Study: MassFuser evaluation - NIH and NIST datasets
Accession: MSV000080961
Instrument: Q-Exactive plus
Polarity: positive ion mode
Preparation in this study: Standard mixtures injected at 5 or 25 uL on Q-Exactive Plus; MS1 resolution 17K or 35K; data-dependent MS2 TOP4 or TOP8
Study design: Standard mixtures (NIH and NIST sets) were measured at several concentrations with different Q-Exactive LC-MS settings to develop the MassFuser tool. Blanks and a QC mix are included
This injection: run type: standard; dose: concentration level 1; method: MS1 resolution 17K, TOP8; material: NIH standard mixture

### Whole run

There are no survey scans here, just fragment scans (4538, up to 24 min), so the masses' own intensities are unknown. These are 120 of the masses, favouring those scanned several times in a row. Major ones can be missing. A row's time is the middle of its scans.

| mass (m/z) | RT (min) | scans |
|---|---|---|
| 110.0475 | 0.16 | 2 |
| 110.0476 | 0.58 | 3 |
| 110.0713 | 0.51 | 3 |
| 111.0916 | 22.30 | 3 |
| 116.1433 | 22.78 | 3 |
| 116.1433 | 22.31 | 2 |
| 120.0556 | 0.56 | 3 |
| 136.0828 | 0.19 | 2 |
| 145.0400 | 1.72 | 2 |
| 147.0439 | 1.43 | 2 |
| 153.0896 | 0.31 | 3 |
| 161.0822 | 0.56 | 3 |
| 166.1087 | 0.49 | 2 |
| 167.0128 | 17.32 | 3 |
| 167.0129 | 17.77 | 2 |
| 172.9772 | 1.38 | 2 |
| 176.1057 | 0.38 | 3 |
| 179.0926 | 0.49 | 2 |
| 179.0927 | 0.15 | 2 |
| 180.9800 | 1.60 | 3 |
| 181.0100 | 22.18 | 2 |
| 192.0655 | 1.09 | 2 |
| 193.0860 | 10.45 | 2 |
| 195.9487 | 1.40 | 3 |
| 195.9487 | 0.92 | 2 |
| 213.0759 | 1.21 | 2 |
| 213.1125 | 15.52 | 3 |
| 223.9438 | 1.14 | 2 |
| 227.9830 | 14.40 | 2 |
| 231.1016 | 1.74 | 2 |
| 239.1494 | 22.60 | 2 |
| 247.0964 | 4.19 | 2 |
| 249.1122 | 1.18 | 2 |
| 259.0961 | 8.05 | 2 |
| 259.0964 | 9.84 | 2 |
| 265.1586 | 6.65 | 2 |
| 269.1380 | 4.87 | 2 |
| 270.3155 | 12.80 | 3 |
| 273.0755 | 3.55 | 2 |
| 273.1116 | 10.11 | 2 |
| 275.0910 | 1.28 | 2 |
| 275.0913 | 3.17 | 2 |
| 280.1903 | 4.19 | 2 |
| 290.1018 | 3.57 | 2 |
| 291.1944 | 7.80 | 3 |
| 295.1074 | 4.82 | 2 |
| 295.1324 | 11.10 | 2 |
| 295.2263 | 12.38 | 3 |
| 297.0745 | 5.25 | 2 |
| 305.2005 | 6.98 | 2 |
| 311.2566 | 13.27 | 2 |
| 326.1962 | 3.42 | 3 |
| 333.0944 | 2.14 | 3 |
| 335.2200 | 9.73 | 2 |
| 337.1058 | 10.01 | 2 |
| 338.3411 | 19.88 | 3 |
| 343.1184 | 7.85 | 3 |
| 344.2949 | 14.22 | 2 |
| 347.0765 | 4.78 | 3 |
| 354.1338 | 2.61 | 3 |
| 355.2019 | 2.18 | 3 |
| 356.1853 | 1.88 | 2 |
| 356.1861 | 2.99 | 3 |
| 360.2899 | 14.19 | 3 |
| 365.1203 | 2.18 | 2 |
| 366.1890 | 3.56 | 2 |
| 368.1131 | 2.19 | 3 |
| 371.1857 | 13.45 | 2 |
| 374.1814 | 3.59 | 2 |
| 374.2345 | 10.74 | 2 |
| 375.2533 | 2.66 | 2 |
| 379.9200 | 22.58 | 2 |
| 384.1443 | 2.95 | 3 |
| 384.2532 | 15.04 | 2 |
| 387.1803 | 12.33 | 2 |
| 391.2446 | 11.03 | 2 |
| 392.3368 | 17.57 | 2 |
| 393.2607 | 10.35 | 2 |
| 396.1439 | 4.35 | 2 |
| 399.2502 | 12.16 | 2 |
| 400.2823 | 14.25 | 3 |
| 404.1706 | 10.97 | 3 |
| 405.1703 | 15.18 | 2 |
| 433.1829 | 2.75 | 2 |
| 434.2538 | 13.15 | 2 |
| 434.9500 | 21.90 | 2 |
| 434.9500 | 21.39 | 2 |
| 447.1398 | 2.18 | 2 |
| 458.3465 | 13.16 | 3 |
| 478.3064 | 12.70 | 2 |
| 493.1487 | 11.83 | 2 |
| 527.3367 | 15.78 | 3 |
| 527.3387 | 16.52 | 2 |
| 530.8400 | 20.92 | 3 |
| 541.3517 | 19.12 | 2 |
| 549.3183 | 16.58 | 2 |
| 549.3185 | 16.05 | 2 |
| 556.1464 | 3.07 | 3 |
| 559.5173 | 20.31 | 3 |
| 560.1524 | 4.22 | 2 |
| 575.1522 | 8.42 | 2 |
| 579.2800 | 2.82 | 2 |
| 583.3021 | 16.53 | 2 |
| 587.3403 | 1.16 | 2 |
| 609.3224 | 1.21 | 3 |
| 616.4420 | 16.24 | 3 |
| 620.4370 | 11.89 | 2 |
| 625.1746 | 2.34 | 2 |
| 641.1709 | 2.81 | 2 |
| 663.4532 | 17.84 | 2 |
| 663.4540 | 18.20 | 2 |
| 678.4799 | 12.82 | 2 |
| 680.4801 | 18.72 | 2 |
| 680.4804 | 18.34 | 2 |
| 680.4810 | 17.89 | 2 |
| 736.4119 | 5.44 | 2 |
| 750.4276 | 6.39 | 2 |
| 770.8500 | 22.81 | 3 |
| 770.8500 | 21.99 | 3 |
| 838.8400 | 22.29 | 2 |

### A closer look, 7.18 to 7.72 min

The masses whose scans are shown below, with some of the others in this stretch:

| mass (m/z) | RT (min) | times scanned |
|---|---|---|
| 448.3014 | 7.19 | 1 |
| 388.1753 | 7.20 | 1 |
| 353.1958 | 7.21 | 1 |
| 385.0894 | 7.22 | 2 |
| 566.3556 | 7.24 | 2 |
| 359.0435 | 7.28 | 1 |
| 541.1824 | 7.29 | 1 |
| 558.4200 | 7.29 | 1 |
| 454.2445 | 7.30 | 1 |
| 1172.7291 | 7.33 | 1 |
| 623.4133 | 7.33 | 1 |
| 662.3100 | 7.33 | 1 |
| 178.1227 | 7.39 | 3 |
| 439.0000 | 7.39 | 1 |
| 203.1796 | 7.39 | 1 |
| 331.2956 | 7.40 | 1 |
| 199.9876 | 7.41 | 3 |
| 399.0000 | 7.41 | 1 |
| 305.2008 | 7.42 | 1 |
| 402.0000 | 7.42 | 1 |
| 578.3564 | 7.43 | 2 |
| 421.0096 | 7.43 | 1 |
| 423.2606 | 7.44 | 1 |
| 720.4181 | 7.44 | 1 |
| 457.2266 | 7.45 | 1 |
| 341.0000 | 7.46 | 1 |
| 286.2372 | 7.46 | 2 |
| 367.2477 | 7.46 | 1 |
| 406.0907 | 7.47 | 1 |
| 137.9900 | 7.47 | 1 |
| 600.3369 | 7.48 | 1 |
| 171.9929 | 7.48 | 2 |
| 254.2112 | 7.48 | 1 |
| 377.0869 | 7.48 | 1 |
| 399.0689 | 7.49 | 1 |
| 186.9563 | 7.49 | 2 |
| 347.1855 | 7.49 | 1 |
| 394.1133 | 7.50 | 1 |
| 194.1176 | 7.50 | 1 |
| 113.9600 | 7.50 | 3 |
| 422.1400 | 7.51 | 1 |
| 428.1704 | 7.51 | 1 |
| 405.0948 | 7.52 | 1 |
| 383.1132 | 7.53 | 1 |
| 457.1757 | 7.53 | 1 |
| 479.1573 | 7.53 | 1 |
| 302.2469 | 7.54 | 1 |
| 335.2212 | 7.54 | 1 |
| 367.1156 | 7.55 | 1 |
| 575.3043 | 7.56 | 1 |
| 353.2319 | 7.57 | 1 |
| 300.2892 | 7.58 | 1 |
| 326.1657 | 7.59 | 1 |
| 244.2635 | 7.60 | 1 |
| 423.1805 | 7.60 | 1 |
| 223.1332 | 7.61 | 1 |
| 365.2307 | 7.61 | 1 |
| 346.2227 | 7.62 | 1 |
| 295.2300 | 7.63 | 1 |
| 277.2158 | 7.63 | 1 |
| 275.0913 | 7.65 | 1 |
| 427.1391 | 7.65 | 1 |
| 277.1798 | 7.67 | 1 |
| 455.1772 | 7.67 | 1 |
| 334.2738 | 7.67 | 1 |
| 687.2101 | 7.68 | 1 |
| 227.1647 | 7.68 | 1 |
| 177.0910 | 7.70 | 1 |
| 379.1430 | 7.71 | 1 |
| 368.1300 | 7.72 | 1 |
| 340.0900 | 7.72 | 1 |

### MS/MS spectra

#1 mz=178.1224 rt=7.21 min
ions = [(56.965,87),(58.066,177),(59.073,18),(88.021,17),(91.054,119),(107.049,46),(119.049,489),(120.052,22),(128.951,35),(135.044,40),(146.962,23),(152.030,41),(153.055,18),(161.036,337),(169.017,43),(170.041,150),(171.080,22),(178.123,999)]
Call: C11H16NO+; most likely C11H16NO as [M]+. No structure assigned. Confidence 0.79.
Peak formulas, by exact mass: 58.066 C3H8N+; 91.054 C7H7+; 107.049 C7H7O+; 119.049 C8H7O+; 178.123 C11H16NO+ (precursor)
Candidates for C11H16NO [M]+, with the chance of each: (3-formylphenyl)methyl-trimethylazanium, C[N+](C)(C)Cc1cccc(C=O)c1 (21%); (2-formylphenyl)methyl-trimethylazanium, C[N+](C)(C)Cc1ccccc1C=O (19%); trimethyl(phenacyl)azanium, C[N+](C)(C)CC(=O)c1ccccc1 (7%); something else (53%)

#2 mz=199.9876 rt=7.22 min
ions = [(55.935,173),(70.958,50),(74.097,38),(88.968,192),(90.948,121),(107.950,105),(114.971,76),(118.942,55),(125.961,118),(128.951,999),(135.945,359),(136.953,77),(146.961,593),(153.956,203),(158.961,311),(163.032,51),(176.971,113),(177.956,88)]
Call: Reads as inorganic or metal-containing ion. Confidence 0.80.

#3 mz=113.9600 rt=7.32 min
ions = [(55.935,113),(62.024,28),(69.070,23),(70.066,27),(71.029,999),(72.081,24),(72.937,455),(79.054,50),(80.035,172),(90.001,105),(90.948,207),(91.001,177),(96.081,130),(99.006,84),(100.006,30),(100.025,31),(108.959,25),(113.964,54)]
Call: Not annotated.

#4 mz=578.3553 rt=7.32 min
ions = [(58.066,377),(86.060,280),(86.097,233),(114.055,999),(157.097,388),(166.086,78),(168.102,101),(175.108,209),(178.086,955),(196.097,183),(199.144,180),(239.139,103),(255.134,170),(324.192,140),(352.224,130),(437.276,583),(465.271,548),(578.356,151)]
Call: destruxin A, C29H47N5O7, [M+H]+, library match (level 2). SMILES C=CCC1OC(=O)CCNC(=O)C(C)N(C)C(=O)C(C(C)C)N(C)C(=O)C(C(C)CC)NC(=O)C2CCCN2C1=O No standard was run, so an isomer is possible. Belongs to Organic acids and derivatives / Peptidomimetics.
Peak formulas, by exact mass: 58.066 C3H8N+; 86.060 C4H8NO+; 86.097 C5H12N+; 114.055 C5H8NO2+; 157.097 C7H13N2O2+; 166.086 C9H12NO2+; 168.102 C9H14NO2+; 175.108 C7H15N2O3+; 178.086 C10H12NO2+; 196.097 C10H14NO3+; 199.144 C10H19N2O2+; 239.139 C12H19N2O3+; 255.134 C12H19N2O4+; 324.192 C16H26N3O4+; 352.224 C18H30N3O4+; 437.276 C22H37N4O5+; 465.271 C23H37N4O6+; 578.356 C29H48N5O7+ (precursor)

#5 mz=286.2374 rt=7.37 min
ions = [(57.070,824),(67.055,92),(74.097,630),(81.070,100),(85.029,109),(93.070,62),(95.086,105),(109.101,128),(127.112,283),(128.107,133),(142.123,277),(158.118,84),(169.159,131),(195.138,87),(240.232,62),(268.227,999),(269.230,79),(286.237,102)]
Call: Ion formula probably C16H32NO3+. Confidence 0.88.
Peak formulas, by exact mass: 57.070 C4H9+; 67.055 C5H7+; 74.097 C4H12N+; 81.070 C6H9+; 85.029 C4H5O2+; 93.070 C7H9+; 95.086 C7H11+; 109.101 C8H13+; 127.112 C8H15O+; 128.107 C7H14NO+; 142.123 C8H16NO+; 158.118 C8H16NO2+; 169.159 C11H21O+; 240.232 C15H30NO+; 268.227 C16H30NO2+; 286.237 C16H32NO3+ (precursor)

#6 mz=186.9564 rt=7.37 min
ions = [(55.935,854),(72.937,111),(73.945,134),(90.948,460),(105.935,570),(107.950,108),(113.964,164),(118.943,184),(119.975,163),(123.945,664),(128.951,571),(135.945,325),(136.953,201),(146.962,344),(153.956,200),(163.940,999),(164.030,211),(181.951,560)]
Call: Reads as inorganic or metal-containing ion. Confidence 0.80.

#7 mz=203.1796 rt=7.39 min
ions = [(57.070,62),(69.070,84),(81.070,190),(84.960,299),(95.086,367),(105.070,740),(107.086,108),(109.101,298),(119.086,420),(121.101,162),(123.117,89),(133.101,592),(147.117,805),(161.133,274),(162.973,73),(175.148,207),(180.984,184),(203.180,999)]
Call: Composition C15H23+; not identified further. Confidence 1.00.
Peak formulas, by exact mass: 57.070 C4H9+; 69.070 C5H9+; 81.070 C6H9+; 95.086 C7H11+; 105.070 C8H9+; 107.086 C8H11+; 109.101 C8H13+; 119.086 C9H11+; 121.101 C9H13+; 123.117 C9H15+; 133.101 C10H13+; 147.117 C11H15+; 161.133 C12H17+; 175.148 C13H19+; 203.180 C15H23+ (precursor)

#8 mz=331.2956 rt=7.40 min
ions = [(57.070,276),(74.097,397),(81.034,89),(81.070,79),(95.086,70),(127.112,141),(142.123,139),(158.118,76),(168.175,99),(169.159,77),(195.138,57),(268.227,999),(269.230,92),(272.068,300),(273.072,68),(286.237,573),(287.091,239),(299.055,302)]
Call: C18H39N2O3+; most likely C18H35NO3 as [M+NH4]+. No structure assigned. Confidence 0.71.
Peak formulas, by exact mass: 57.070 C4H9+; 74.097 C4H12N+; 81.034 C5H5O+; 81.070 C6H9+; 95.086 C7H11+; 127.112 C8H15O+; 142.123 C8H16NO+; 158.118 C8H16NO2+; 168.175 C11H22N+; 169.159 C11H21O+; 268.227 C16H30NO2+; 286.237 C16H32NO3+

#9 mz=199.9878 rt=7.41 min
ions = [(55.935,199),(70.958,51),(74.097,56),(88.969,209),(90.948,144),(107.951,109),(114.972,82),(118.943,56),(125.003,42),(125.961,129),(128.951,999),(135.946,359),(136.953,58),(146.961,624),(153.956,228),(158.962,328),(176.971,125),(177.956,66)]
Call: Reads as inorganic or metal-containing ion. Confidence 0.80.

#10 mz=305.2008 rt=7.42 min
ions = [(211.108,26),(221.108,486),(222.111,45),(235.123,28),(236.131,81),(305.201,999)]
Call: Precursor ion composition C21H25N2+; no structure assigned.
Peak formulas, by exact mass: 221.108 C15H13N2+; 235.123 C16H15N2+; 236.131 C16H16N2+•; 305.201 C21H25N2+ (precursor)

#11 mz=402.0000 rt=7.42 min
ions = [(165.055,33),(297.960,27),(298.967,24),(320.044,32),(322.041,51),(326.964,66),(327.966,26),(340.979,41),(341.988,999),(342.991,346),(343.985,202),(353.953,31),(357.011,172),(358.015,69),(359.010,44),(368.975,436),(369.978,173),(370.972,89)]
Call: Reads as inorganic or metal-containing ion. Confidence 0.80.

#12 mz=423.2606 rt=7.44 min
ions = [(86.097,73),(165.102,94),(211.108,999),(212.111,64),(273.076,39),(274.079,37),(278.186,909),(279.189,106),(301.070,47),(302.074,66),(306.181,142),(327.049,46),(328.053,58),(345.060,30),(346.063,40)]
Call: C21H35N4O5+; most likely C21H34N4O5 as [M+H]+. No structure assigned. Confidence 0.83. Likely class: Carboxylic acids and derivatives.
Peak formulas, by exact mass: 86.097 C5H12N+; 165.102 C9H13N2O+; 211.108 C10H15N2O3+; 278.186 C15H24N3O2+; 306.181 C16H24N3O3+
Candidates for C21H34N4O5 [M+H]+, with the chance of each: CCc1[nH]c(=O)c(C(C)C)nc1C(=O)NC(CC(C)C)C(=O)NC(C(=O)O)C(C)C (50%); CCOC(=O)C(C)NC(=O)C(CC(C)C)NC(=O)c1nc(C(C)C)c(=O)[nH]c1CC (in silico) (3%); something else (47%)

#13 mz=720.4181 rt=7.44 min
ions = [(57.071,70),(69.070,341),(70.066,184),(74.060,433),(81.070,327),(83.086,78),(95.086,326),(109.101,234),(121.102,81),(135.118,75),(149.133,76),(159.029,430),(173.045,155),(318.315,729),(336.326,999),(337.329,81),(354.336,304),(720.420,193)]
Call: C35H62NO14+; most likely C35H61NO14 as [M+H]+. No structure assigned. Confidence 0.75.
Peak formulas, by exact mass: 57.071 C4H9+; 69.070 C5H9+; 70.066 C4H8N+; 74.060 C3H8NO+; 81.070 C6H9+; 83.086 C6H11+; 95.086 C7H11+; 109.101 C8H13+; 121.102 C9H13+; 135.118 C10H15+; 149.133 C11H17+; 159.029 C6H7O5+; 173.045 C7H9O5+; 318.315 C22H40N+; 336.326 C22H42NO+; 354.336 C22H44NO2+; 720.420 C35H62NO14+ (precursor)
Candidates for C35H61NO14 [M+H]+, with the chance of each: CCCCC(C)C(OC(=O)CC(CC(=O)O)C(=O)O)C(CC(C)CCCCCCC(O)CC(O)C(C)N)OC(=O)CC(CC(=O)O)C(=O)OC (8%); CCCCC(C)C(OC(=O)CC(CC(=O)O)C(=O)O)C(CC(C)CCCCCCCCC(O)C(O)C(C)N)OC(=O)CC(CC(=O)O)C(=O)O (in silico) (3%); something else (89%)

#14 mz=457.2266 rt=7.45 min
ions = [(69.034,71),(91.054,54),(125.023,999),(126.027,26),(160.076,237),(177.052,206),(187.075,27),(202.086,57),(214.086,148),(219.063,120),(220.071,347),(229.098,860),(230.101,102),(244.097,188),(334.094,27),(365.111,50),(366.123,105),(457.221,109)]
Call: Fragments with one fitting formula: 125.023 C6H5O3+, 91.054 C7H7+, 69.034 C4H5O+.

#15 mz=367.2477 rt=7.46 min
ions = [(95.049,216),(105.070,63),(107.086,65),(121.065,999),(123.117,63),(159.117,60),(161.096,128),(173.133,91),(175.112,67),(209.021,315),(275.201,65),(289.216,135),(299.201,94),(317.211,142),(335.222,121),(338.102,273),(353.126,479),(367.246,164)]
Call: Ion formula probably C21H35O5+. Confidence 0.54.
Peak formulas, by exact mass: 95.049 C6H7O+; 105.070 C8H9+; 107.086 C8H11+; 121.065 C8H9O+; 123.117 C9H15+; 159.117 C12H15+; 161.096 C11H13O+; 173.133 C13H17+; 175.112 C12H15O+; 275.201 C18H27O2+; 289.216 C19H29O2+; 299.201 C20H27O2+; 317.211 C20H29O3+; 335.222 C20H31O4+; 367.246 C21H35O5+ (precursor)

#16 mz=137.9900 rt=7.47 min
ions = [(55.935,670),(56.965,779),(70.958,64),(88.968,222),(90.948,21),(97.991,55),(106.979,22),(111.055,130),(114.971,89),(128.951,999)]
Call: Reads as inorganic or metal-containing ion. Confidence 0.80.

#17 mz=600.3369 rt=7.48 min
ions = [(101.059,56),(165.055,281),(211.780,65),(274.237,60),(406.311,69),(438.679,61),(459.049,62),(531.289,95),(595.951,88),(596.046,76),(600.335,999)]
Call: Appears at about the same time as scan 4, and together they fit one molecule, C29H47N5O7, as [M+H]+ there and [M+Na]+ here. Likely destruxin A, C=CCC1OC(=O)CCNC(=O)C(C)N(C)C(=O)C(C(C)C)N(C)C(=O)C(C(C)CC)NC(=O)C2CCCN2C1=O or a close isomer (C29H47N5O7, [M+Na]+). Confidence 0.77. Likely class: Peptidomimetics. Another ion of the same compound would help confirm this.
Peak formulas, by exact mass: 101.059 C5H9O2+; 165.055 C9H9O3+; 274.237 C15H32NO3+; 600.335 C29H47N5NaO7+ (precursor)

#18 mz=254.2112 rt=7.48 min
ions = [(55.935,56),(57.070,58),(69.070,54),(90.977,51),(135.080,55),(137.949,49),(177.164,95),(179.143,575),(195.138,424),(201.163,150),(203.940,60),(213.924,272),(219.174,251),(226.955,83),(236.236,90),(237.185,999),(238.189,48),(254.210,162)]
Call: C15H28NO2+; most likely C15H24O2 as [M+NH4]+. No structure assigned. Confidence 0.82.
Peak formulas, by exact mass: 57.070 C4H9+; 69.070 C5H9+; 135.080 C9H11O+; 177.164 C13H21+; 179.143 C12H19O+; 195.138 C12H19O2+; 201.163 C15H21+; 219.174 C15H23O+; 237.185 C15H25O2+; 254.210 C15H28NO2+ (precursor)

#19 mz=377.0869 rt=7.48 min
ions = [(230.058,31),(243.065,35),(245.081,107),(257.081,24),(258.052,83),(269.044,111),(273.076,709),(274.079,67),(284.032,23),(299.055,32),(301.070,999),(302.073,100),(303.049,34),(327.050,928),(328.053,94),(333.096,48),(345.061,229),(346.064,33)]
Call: Composition C18H17O9+; not identified further. Confidence 0.99.
Peak formulas, by exact mass: 245.081 C14H13O4+; 269.044 C15H9O5+; 273.076 C15H13O5+; 301.070 C16H13O6+; 327.050 C17H11O7+; 333.096 C17H17O7+; 345.061 C17H13O8+

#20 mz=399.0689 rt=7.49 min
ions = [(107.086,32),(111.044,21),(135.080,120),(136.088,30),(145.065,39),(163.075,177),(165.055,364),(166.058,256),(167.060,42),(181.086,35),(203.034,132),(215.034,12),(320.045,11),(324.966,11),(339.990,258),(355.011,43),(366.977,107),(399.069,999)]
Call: C18H16NaO9+; most likely C18H16O9 as [M+Na]+. No structure assigned. Another ion of the same compound would help confirm this. Confidence 0.90.
Peak formulas, by exact mass: 107.086 C8H11+; 111.044 C6H7O2+; 135.080 C9H11O+; 145.065 C10H9O+; 163.075 C10H11O2+; 165.055 C9H9O3+; 181.086 C10H13O3+; 203.034 C11H7O4+; 399.069 C18H16NaO9+ (precursor)

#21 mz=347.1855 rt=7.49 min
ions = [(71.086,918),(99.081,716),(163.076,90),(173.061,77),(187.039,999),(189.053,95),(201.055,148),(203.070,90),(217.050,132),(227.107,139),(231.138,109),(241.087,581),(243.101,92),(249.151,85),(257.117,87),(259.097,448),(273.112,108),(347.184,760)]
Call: Composition C20H27O5+; not identified further. Confidence 0.94.
Peak formulas, by exact mass: 71.086 C5H11+; 99.081 C6H11O+; 163.076 C10H11O2+; 173.061 C11H9O2+; 187.039 C11H7O3+; 201.055 C12H9O3+; 203.070 C12H11O3+; 217.050 C12H9O4+; 227.107 C15H15O2+; 231.138 C15H19O2+; 243.101 C15H15O3+; 257.117 C16H17O3+; 259.097 C15H15O4+; 273.112 C16H17O4+; 347.184 C20H27O5+ (precursor)

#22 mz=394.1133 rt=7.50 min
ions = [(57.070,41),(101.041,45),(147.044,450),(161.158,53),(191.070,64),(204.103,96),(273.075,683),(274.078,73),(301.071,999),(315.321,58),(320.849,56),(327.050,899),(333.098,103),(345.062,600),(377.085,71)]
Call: Elutes with scan 20, and the two masses fit one molecule, C18H16O9, as [M+Na]+ there and [M+NH4]+ here. The ion is then C18H20NO9+.
Peak formulas, by exact mass: 57.070 C4H9+; 147.044 C9H7O2+; 191.070 C11H11O3+; 204.103 C12H14NO2+; 273.075 C15H13O5+; 301.071 C16H13O6+; 327.050 C17H11O7+; 333.098 C17H17O7+; 345.062 C17H13O8+; 377.085 C18H17O9+

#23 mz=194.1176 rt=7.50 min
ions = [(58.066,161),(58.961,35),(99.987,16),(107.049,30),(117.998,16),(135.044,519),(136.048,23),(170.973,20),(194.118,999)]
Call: [M]+ of C11H16NO2; best candidate, uncertain: (4-carboxyphenyl)methyl-trimethylazanium, C[N+](C)(C)Cc1ccc(C(=O)O)cc1. Confidence 0.57.
Peak formulas, by exact mass: 58.066 C3H8N+; 107.049 C7H7O+; 135.044 C8H7O2+; 194.118 C11H16NO2+ (precursor)
Candidates for C11H16NO2 [M]+, with the chance of each: (4-carboxyphenyl)methyl-trimethylazanium, C[N+](C)(C)Cc1ccc(C(=O)O)cc1 (57%); (3-carboxyphenyl)methyl-trimethylazanium, C[N+](C)(C)Cc1cccc(C(=O)O)c1 (6%); something else (37%)

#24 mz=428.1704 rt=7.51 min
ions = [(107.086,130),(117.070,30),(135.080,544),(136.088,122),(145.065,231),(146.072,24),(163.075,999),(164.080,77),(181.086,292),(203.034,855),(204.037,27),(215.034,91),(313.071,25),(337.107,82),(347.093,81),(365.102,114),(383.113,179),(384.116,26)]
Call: Composition C23H26NO7+; not identified further. Confidence 0.99.
Peak formulas, by exact mass: 107.086 C8H11+; 135.080 C9H11O+; 136.088 C9H12O+•; 145.065 C10H9O+; 163.075 C10H11O2+; 181.086 C10H13O3+; 203.034 C11H7O4+; 215.034 C12H7O4+; 337.107 C20H17O5+; 347.093 C21H15O5+; 365.102 C21H17O6+; 383.113 C21H19O7+

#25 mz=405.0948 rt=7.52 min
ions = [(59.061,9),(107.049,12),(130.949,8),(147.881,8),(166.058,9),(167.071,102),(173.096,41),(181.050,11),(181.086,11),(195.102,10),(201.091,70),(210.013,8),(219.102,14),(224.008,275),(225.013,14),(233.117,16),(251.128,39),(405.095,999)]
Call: [M+Na]+ of C21H18O7; best candidate, uncertain: CC1=CC(CC2(C)OC2COc2c3occc3cc3ccc(=O)oc23)OC1=O. Confidence 0.54. Likely class: Coumarins and derivatives.
Peak formulas, by exact mass: 107.049 C7H7O+; 167.071 C9H11O3+; 173.096 C12H13O+; 181.050 C9H9O4+; 201.091 C13H13O2+; 219.102 C13H15O3+; 405.095 C21H18NaO7+ (precursor)
Candidates for C21H18O7 [M+Na]+, with the chance of each: CC1=CC(CC2(C)OC2COc2c3occc3cc3ccc(=O)oc23)OC1=O (54%); CC1=CC(CC2(C)OC2COc2c3ccoc3cc3oc(=O)ccc23)OC1=O (6%); something else (40%)

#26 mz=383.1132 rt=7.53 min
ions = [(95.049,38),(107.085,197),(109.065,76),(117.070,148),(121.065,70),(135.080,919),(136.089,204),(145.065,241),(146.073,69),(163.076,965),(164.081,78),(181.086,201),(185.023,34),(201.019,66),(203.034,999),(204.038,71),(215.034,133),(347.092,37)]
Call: Appears at about the same time as scan 25, and together they fit one molecule, C21H18O7, as [M+Na]+ there and [M+H]+ here. Without that clue: [M+H]+ of 9-[[3-methyl-3-[(4-methyl-5-oxo-2H-furan-2-yl)methyl]oxiran-2-yl]methoxy]furo[3,2-g]chromen-7-one (C21H18O7); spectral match. o1ccc2cc3ccc(=O)oc3c(OCC3OC3(C)CC3C=C(C)C(=O)O3)c12. Class: Coumarins and derivatives.
Peak formulas, by exact mass: 95.049 C6H7O+; 107.085 C8H11+; 109.065 C7H9O+; 117.070 C9H9+; 121.065 C8H9O+; 135.080 C9H11O+; 136.089 C9H12O+•; 145.065 C10H9O+; 163.076 C10H11O2+; 181.086 C10H13O3+; 203.034 C11H7O4+; 215.034 C12H7O4+; 347.092 C21H15O5+

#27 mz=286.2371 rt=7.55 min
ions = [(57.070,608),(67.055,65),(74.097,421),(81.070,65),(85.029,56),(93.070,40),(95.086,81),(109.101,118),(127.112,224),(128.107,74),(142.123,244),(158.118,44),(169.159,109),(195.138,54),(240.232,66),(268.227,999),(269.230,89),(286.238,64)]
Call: A weak lead: FA 12:1;O2 amide of isobutylamine, C16H31NO3, [M+H]+. Confidence 0.74.
Peak formulas, by exact mass: 57.070 C4H9+; 67.055 C5H7+; 74.097 C4H12N+; 81.070 C6H9+; 85.029 C4H5O2+; 93.070 C7H9+; 95.086 C7H11+; 109.101 C8H13+; 127.112 C8H15O+; 128.107 C7H14NO+; 142.123 C8H16NO+; 158.118 C8H16NO2+; 169.159 C11H21O+; 240.232 C15H30NO+; 268.227 C16H30NO2+; 286.238 C16H32NO3+ (precursor)

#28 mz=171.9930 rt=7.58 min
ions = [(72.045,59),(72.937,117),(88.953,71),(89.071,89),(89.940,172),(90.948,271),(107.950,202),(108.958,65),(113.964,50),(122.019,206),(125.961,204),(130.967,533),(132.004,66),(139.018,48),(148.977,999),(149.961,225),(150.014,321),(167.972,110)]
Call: Reads as inorganic or metal-containing ion. Confidence 0.80.

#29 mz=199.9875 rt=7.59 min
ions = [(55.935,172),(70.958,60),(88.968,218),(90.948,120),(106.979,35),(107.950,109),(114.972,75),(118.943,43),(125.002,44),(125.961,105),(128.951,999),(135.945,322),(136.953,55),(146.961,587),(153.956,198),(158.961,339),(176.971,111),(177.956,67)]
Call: Reads as inorganic or metal-containing ion. Confidence 0.80.

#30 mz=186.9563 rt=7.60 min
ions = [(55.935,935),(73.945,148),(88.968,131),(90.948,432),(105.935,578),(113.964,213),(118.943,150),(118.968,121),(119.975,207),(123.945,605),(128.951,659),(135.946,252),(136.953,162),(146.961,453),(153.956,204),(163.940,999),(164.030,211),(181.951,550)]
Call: Reads as inorganic or metal-containing ion. Confidence 0.80.

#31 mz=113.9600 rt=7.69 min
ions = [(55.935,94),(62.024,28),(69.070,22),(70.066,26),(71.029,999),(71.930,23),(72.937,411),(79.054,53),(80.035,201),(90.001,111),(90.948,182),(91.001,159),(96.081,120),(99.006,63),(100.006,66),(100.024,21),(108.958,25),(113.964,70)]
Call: No confident match or formula.

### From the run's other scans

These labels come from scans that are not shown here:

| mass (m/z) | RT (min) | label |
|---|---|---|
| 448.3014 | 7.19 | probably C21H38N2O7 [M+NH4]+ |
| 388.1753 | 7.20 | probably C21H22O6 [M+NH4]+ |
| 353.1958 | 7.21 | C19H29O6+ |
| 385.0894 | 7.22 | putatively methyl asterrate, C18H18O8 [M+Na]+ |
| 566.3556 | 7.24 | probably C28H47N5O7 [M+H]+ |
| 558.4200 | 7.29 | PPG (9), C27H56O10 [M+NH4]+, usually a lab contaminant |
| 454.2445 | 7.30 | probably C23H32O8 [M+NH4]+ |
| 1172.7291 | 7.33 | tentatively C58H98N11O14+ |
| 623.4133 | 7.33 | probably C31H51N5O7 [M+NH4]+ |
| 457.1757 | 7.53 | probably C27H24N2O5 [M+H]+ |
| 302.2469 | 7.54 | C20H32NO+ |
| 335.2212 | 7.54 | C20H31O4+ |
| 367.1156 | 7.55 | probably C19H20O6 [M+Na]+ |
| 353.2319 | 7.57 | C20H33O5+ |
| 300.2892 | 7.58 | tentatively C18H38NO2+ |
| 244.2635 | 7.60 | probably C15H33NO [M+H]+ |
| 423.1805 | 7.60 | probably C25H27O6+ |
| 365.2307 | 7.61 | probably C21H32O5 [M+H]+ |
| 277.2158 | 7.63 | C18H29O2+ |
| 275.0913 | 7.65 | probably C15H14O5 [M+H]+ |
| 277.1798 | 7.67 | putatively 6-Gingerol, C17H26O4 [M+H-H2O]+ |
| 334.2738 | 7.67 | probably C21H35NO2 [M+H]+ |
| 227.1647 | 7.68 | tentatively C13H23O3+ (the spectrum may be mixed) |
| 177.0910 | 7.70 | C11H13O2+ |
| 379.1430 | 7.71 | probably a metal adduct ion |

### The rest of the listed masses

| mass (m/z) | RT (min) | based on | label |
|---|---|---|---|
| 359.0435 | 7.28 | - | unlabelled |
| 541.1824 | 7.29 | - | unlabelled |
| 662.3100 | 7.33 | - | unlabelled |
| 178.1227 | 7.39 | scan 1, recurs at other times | probably C11H16NO [M]+ (perhaps background, or a peak's tail) |
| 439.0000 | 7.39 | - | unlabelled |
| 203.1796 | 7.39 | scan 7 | C15H23+ |
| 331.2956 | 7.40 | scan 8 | probably C18H35NO3 [M+NH4]+ |
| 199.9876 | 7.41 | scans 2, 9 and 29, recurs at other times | probably an inorganic or metal-containing ion (perhaps background, or a peak's tail) |
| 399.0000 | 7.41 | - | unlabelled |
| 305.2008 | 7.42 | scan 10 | C21H25N2+ |
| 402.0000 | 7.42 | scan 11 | probably an inorganic or metal-containing ion |
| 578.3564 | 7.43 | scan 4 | putatively destruxin A or an isomer, C29H47N5O7 [M+H]+ |
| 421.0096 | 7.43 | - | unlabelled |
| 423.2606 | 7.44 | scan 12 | probably C21H34N4O5 [M+H]+ |
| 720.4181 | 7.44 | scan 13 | probably C35H61NO14 [M+H]+ |
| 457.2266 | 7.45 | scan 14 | unlabelled |
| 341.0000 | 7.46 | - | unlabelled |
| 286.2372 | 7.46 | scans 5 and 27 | tentatively FA 12:1;O2 amide of isobutylamine, C16H31NO3 [M+H]+ |
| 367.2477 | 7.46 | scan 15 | tentatively C21H35O5+ |
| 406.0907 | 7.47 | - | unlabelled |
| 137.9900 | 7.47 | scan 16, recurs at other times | probably an inorganic or metal-containing ion (perhaps background, or a peak's tail) |
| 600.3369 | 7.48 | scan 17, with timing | probably [M+Na]+ of the molecule that gives 578.3564 (putatively destruxin A or an isomer) |
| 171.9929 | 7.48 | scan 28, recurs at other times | probably an inorganic or metal-containing ion (perhaps background, or a peak's tail) |
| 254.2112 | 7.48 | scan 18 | probably C15H24O2 [M+NH4]+ |
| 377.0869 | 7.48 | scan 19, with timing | probably [M+H]+ of the molecule that gives 394.1133 (C18H16O9) |
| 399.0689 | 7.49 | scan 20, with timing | probably [M+Na]+ of the molecule that gives 394.1133 (C18H16O9) |
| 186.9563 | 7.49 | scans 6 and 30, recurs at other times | probably an inorganic or metal-containing ion (perhaps background, or a peak's tail) |
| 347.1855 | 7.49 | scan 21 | C20H27O5+ |
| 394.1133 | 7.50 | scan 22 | probably C18H16O9 [M+NH4]+ |
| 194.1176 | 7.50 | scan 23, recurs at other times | tentatively (4-carboxyphenyl)methyl-trimethylazanium, C11H16NO2 [M]+, usually a lab contaminant (perhaps background, or a peak's tail) |
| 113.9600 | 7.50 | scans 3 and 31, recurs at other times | unlabelled (perhaps background, or a peak's tail) |
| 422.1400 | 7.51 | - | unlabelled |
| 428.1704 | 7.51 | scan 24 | C23H26NO7+ |
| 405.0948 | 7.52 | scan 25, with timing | tentatively CC1=CC(CC2(C)OC2COc2c3occc3cc3ccc(=O)oc23)OC1=O, C21H18O7 [M+Na]+, though it may just be [M+Na]+ of the molecule that gives 383.1132 (C21H18O7) |
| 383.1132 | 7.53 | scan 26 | putatively 9-[[3-methyl-3-[(4-methyl-5-oxo-2H-furan-2-yl)methyl]oxiran-2-yl]methoxy]furo[3,2-g]chromen-7-one, C21H18O7 [M+H]+ |
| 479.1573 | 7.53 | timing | probably [M+Na]+ of the molecule that gives 457.1757 (C27H24N2O5) |
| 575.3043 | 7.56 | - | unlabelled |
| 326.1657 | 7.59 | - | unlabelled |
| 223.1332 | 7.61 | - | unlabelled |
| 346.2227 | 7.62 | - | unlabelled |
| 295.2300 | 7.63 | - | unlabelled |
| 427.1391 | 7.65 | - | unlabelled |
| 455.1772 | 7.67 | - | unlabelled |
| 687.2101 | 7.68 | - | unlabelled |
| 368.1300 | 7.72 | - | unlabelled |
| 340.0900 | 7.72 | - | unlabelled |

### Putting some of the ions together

- At 7.43 min, 2 masses probably come from one molecule, putatively destruxin A or an isomer (C29H47N5O7): 578.3564 [M+H]+ and 600.3369 [M+Na]+.
- At 7.50 min, 3 masses probably come from one molecule, C18H16O9: 394.1133 [M+NH4]+, 377.0869 [M+H]+ and 399.0689 [M+Na]+.
- At 7.53 min, 2 masses probably come from one molecule, C27H24N2O5: 457.1757 [M+H]+ and 479.1573 [M+Na]+.